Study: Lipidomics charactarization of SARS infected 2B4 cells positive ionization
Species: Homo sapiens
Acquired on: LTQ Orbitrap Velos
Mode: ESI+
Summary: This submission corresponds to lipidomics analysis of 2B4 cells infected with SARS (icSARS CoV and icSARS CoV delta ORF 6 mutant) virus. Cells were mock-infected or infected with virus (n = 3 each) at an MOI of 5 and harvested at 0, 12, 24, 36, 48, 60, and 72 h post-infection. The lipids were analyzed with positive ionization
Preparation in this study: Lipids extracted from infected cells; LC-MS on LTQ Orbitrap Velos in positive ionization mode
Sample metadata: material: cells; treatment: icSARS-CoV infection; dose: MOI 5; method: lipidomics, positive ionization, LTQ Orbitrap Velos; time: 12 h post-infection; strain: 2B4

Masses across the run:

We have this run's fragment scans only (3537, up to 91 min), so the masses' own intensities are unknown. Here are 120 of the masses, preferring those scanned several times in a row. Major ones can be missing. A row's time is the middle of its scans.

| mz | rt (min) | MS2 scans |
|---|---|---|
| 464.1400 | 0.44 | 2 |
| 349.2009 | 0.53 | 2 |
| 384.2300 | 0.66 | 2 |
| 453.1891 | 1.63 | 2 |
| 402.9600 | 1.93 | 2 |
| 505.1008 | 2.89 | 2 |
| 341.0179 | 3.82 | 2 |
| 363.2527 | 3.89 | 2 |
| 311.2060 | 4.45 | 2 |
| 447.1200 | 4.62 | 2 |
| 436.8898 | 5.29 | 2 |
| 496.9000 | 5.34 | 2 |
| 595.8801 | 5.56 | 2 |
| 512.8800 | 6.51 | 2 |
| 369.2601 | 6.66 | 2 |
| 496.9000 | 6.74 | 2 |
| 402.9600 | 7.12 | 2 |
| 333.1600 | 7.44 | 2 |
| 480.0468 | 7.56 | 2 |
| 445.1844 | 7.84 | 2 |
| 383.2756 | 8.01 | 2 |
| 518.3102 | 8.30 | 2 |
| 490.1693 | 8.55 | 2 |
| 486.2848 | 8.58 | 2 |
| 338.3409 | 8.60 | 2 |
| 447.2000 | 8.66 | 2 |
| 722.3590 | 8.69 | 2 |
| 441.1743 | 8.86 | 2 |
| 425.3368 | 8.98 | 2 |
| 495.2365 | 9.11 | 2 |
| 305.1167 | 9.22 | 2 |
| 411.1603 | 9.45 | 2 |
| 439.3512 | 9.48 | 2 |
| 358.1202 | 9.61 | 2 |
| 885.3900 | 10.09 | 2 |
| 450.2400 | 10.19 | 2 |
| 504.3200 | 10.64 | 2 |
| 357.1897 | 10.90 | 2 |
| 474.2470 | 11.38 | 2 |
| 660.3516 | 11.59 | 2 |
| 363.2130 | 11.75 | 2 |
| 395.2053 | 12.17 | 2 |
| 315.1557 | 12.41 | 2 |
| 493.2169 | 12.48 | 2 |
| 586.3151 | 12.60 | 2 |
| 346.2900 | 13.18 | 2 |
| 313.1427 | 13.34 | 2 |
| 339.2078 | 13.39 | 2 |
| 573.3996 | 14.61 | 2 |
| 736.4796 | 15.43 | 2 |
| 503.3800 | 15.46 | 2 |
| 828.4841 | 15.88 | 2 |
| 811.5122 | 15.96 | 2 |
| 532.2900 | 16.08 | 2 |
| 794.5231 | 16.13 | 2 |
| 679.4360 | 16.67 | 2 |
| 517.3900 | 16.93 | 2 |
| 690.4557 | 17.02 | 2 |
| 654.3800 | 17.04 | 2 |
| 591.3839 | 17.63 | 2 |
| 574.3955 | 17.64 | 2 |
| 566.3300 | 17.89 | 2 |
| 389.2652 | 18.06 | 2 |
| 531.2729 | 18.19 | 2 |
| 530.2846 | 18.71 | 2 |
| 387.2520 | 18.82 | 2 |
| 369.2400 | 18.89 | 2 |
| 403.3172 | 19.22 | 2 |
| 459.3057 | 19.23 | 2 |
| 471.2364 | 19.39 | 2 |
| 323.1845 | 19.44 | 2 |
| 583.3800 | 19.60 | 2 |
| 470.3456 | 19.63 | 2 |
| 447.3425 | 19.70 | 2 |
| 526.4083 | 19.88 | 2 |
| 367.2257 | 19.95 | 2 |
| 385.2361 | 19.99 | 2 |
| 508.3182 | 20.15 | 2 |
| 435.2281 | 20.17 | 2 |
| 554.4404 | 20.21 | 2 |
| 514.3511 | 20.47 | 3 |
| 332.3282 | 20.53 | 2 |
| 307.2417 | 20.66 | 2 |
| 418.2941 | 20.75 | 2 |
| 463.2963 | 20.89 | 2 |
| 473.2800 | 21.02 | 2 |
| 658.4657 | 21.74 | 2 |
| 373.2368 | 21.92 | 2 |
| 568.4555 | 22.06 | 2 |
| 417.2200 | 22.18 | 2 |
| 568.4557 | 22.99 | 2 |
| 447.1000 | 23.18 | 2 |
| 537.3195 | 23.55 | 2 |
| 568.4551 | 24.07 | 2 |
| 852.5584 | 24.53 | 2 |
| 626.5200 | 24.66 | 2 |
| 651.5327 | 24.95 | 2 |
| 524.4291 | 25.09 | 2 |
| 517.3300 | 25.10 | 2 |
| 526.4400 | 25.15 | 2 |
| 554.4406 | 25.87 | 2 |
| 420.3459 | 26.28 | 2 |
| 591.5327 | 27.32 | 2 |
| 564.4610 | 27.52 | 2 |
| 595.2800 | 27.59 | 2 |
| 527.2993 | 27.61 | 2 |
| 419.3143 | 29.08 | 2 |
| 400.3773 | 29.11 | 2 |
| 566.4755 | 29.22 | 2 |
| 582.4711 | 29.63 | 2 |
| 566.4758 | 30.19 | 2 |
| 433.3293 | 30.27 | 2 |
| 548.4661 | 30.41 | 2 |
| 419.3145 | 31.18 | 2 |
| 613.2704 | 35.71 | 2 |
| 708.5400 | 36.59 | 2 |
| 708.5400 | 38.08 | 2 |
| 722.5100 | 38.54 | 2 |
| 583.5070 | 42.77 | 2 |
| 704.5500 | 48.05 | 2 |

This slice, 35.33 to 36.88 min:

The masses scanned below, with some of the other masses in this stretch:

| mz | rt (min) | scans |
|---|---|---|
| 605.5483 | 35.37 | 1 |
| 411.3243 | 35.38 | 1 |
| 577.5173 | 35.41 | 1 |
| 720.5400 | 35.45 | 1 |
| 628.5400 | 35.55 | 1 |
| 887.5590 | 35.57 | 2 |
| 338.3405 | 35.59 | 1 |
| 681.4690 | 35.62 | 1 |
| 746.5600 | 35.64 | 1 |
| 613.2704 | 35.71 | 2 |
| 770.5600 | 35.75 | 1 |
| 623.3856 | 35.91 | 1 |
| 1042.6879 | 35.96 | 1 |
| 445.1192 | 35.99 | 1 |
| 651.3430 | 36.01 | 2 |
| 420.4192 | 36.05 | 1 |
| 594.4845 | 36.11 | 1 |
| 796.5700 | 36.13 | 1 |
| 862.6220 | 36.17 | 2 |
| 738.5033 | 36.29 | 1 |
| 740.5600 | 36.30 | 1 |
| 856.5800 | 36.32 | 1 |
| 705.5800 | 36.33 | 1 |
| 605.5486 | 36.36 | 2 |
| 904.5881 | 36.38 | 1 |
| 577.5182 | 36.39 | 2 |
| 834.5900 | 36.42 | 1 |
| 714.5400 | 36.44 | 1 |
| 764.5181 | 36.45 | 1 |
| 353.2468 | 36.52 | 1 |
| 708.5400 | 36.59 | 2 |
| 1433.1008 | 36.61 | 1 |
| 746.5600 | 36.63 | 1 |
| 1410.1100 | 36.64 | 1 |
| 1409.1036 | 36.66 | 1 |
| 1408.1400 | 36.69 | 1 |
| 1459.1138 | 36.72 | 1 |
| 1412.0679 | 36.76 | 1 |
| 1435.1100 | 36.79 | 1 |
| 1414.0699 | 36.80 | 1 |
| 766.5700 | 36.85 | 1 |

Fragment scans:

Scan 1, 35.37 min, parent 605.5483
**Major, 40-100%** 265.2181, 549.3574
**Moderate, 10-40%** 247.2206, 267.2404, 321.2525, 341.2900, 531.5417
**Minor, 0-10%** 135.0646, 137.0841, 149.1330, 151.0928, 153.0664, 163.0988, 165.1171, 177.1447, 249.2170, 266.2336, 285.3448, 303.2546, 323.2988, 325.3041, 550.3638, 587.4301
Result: Tentative composition C39H73O4+.

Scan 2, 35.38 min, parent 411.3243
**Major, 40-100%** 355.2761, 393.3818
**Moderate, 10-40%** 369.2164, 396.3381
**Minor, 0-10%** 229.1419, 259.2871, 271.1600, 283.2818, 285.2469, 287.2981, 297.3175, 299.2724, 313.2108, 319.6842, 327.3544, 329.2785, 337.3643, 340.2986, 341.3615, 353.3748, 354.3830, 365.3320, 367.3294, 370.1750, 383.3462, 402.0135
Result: Tentative composition C28H43O2+. This scan alone may not settle the call.

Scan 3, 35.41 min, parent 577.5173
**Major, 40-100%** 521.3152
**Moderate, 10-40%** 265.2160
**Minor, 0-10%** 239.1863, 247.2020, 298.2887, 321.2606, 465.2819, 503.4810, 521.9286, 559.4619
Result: Tentative composition C37H69O4+. This scan alone may not settle the call. Much of the strong signal is not assigned to this ion.

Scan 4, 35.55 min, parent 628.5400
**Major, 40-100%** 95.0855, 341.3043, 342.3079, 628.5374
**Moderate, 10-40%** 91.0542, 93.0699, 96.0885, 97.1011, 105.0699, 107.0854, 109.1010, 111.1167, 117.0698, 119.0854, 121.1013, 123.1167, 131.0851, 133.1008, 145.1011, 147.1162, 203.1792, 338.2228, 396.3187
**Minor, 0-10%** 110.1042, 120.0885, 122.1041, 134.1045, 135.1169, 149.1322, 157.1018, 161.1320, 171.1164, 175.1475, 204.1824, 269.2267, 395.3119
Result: By mass alone: 171.1164 C13H15+, 161.1320 C12H17+, 157.1018 C12H13+, 149.1322 C11H17+, 147.1162 C11H15+, 145.1011 C11H13+, 135.1169 C10H15+, 133.1008 C10H13+, 131.0851 C10H11+, 123.1167 C9H15+, 121.1013 C9H13+, 119.0854 C9H11+, 117.0698 C9H9+, 111.1167 C8H15+, 109.1010 C8H13+, 107.0854 C8H11+, 105.0699 C8H9+, 97.1011 C7H13+, 95.0855 C7H11+, 93.0699 C7H9+, 91.0542 C7H7+. Possible markers: 91.0542 (benzyl or tropylium).

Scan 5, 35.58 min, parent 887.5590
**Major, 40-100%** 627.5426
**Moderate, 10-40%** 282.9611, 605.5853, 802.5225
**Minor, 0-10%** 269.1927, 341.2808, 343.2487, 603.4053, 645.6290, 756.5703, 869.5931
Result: C47H84O13P+; most likely C47H83O13P as [M+H]+. No structure assigned.
Peak formulas, by exact mass: 605.5853: C40H77O3+; 627.5426: C38H76O4P+

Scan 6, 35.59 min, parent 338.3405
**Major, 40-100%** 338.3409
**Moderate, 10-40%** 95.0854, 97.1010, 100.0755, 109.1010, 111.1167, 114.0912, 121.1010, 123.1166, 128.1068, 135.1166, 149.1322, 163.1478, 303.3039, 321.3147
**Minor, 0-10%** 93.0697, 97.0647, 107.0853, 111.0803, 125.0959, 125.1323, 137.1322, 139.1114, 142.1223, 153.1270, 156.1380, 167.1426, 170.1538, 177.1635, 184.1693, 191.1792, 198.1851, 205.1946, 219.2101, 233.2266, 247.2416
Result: C22H44NO+; most likely C22H43NO as [M+H]+. No structure assigned.
Peak formulas, by exact mass: 93.0697: C7H9+; 95.0854: C7H11+; 97.0647: C6H9O+; 97.1010: C7H13+; 100.0755: C5H10NO+; 107.0853: C8H11+; 109.1010: C8H13+; 111.0803: C7H11O+; 111.1167: C8H15+; 114.0912: C6H12NO+; 121.1010: C9H13+; 123.1166: C9H15+; 125.0959: C8H13O+; 125.1323: C9H17+; 128.1068: C7H14NO+; 135.1166: C10H15+; 137.1322: C10H17+; 139.1114: C9H15O+; 142.1223: C8H16NO+; 149.1322: C11H17+; 153.1270: C10H17O+; 156.1380: C9H18NO+; 163.1478: C12H19+; 167.1426: C11H19O+; 170.1538: C10H20NO+; 177.1635: C13H21+; 184.1693: C11H22NO+; 198.1851: C12H24NO+; 303.3039: C22H39+ (H2O + NH3 lost); 321.3147: C22H41O+ (NH3 lost); 338.3409: C22H44NO+ (precursor)

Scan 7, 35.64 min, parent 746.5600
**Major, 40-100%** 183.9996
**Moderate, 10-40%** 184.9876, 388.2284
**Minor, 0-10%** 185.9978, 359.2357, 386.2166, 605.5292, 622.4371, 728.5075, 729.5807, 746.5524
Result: Tentative formulas, best first: C41H82NO6P2+ 0.23.

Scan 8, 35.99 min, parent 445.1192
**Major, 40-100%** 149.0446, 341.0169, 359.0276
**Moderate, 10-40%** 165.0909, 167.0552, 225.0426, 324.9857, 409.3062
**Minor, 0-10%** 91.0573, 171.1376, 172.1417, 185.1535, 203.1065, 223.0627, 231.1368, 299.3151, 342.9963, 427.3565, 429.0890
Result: Reads as siloxane background ion.

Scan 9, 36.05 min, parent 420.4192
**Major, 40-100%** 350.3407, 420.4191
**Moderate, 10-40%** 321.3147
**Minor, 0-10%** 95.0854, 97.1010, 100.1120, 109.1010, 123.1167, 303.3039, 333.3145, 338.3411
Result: C28H54NO+; most likely C28H53NO as [M+H]+. No structure assigned.
Peak formulas, by exact mass: 100.1120: C6H14N+; 321.3147: C22H41O+ (C6H13N lost); 338.3411: C22H44NO+ (C6H10 lost); 350.3407: C23H44NO+ (C5H10 lost); 420.4191: C28H54NO+ (precursor)

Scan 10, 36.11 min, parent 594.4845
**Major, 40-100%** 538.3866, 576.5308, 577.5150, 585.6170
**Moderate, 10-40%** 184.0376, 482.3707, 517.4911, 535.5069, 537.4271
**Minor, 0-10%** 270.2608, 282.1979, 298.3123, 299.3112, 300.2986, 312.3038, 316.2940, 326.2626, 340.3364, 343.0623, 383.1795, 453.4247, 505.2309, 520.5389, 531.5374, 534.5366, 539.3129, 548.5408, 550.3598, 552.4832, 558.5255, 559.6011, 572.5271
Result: Tentative composition C32H69NO6P+. This scan alone may not settle the call. Much of the strong signal is not assigned to this ion.

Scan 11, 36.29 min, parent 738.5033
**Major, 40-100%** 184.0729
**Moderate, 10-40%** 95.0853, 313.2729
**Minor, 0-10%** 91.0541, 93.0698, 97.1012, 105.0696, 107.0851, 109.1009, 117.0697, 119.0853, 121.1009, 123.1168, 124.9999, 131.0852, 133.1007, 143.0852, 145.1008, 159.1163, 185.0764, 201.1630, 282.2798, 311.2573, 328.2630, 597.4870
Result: The ion is C41H73NO8P+.
Peak formulas, by exact mass: 91.0541: C7H7+; 93.0698: C7H9+; 95.0853: C7H11+; 105.0696: C8H9+; 109.1009: C8H13+; 117.0697: C9H9+; 119.0853: C9H11+; 131.0852: C10H11+; 184.0729: C5H15NO4P+; 313.2729: C19H37O3+; 597.4870: C39H65O4+

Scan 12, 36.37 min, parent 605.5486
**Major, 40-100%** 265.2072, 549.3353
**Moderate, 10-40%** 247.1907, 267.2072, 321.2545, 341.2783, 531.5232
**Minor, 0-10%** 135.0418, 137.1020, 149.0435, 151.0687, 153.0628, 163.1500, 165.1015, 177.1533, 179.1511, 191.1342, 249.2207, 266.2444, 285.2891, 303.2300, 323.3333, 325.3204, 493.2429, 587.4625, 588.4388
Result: The ion is C39H73O4+. This scan alone may not settle the call.

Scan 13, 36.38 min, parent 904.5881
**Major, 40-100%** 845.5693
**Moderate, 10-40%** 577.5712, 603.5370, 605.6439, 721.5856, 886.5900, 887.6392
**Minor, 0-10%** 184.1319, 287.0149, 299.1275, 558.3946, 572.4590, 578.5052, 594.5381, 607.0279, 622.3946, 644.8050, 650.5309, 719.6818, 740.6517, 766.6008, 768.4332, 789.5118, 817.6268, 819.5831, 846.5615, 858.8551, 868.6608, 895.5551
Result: Tentative composition C47H87NO13P+. This scan alone may not settle the call.

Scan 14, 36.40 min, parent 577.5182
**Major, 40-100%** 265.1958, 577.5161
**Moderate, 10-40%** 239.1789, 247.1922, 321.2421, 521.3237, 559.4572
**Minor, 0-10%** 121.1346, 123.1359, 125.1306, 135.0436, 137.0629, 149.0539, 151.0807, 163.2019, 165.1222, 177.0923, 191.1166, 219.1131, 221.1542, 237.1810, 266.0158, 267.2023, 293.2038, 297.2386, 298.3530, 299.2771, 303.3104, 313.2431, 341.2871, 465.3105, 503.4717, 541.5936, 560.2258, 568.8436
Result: C37H69O4+; most likely C37H70O5 as [M+H-H2O]+. No structure assigned. Likely class: Glycerolipids. This scan alone may not settle the call.
Peak formulas, by exact mass: 135.0436: C8H7O2+; 221.1542: C14H21O2+; 239.1789: C18H23+; 265.1958: C20H25+; 321.2421: C20H33O3+; 577.5161: C37H69O4+ (precursor)

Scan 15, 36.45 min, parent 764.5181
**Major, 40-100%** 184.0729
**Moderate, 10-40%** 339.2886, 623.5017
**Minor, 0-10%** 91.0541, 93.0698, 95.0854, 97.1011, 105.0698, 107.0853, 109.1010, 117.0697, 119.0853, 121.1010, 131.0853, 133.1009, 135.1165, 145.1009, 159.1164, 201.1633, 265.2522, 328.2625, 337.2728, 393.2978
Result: The ion is C43H75NO8P+. Likely class: Glycerophospholipids.
Peak formulas, by exact mass: 91.0541: C7H7+; 95.0854: C7H11+; 121.1010: C9H13+; 131.0853: C10H11+; 184.0729: C5H15NO4P+; 265.2522: C18H33O+; 337.2728: C21H37O3+; 339.2886: C21H39O3+; 623.5017: C41H67O4+

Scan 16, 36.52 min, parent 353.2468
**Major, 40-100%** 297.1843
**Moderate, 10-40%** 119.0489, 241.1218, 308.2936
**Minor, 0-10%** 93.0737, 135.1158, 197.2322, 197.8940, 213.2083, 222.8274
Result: The ion is C24H33O2+.
Peak formulas, by exact mass: 119.0489: C8H7O+; 135.1158: C10H15+; 241.1218: C16H17O2+; 297.1843: C20H25O2+ (C4H8 lost)

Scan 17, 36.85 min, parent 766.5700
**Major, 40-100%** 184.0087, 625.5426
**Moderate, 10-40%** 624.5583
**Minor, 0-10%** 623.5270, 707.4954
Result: Tentative composition C44H81NO7P+. This scan alone may not settle the call.
Peak formulas, by exact mass: 707.4954: C41H72O7P+ (C3H9N lost)

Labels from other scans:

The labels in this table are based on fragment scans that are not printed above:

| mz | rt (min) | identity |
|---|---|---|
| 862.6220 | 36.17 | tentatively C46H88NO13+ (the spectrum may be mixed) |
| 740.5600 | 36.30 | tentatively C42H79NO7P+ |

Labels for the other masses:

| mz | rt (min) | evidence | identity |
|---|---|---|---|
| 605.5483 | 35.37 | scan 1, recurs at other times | tentatively C39H73O4+ (perhaps background, or a peak's tail) |
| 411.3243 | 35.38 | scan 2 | tentatively C28H43O2+ |
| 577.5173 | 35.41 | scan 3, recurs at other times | tentatively C37H69O4+ (the spectrum may be mixed) (perhaps background, or a peak's tail) |
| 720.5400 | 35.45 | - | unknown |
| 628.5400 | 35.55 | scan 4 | unknown |
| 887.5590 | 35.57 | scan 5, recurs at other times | probably C47H83O13P [M+H]+ (perhaps background, or a peak's tail) |
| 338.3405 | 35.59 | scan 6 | probably C22H43NO [M+H]+ |
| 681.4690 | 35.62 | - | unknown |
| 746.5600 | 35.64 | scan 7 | unknown |
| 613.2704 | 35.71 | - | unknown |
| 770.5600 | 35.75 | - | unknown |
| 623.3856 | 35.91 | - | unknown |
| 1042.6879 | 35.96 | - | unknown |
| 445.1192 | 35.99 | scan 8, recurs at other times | probably a siloxane background ion (perhaps background, or a peak's tail) |
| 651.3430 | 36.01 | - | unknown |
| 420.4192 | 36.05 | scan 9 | probably C28H53NO [M+H]+ |
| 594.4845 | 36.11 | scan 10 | tentatively C32H69NO6P+ (the spectrum may be mixed) |
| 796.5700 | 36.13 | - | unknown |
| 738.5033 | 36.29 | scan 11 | C41H73NO8P+ |
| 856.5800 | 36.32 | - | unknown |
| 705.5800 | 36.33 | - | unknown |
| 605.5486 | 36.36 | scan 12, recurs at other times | probably C39H73O4+ (perhaps background, or a peak's tail) |
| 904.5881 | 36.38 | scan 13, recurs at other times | tentatively C47H87NO13P+ (perhaps background, or a peak's tail) |
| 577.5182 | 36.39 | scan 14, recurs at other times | probably C37H70O5 [M+H-H2O]+ (perhaps background, or a peak's tail) |
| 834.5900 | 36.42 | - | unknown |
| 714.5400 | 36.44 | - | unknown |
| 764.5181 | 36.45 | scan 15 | C43H75NO8P+ |
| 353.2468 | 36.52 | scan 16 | C24H33O2+ |
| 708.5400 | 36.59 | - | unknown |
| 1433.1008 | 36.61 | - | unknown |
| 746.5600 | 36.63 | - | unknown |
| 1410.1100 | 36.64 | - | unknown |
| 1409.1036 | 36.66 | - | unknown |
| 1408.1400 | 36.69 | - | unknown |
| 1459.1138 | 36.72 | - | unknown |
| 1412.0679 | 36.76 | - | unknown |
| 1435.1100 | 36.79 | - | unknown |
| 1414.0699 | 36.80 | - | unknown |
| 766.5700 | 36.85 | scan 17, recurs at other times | tentatively C44H81NO7P+ (perhaps background, or a peak's tail) |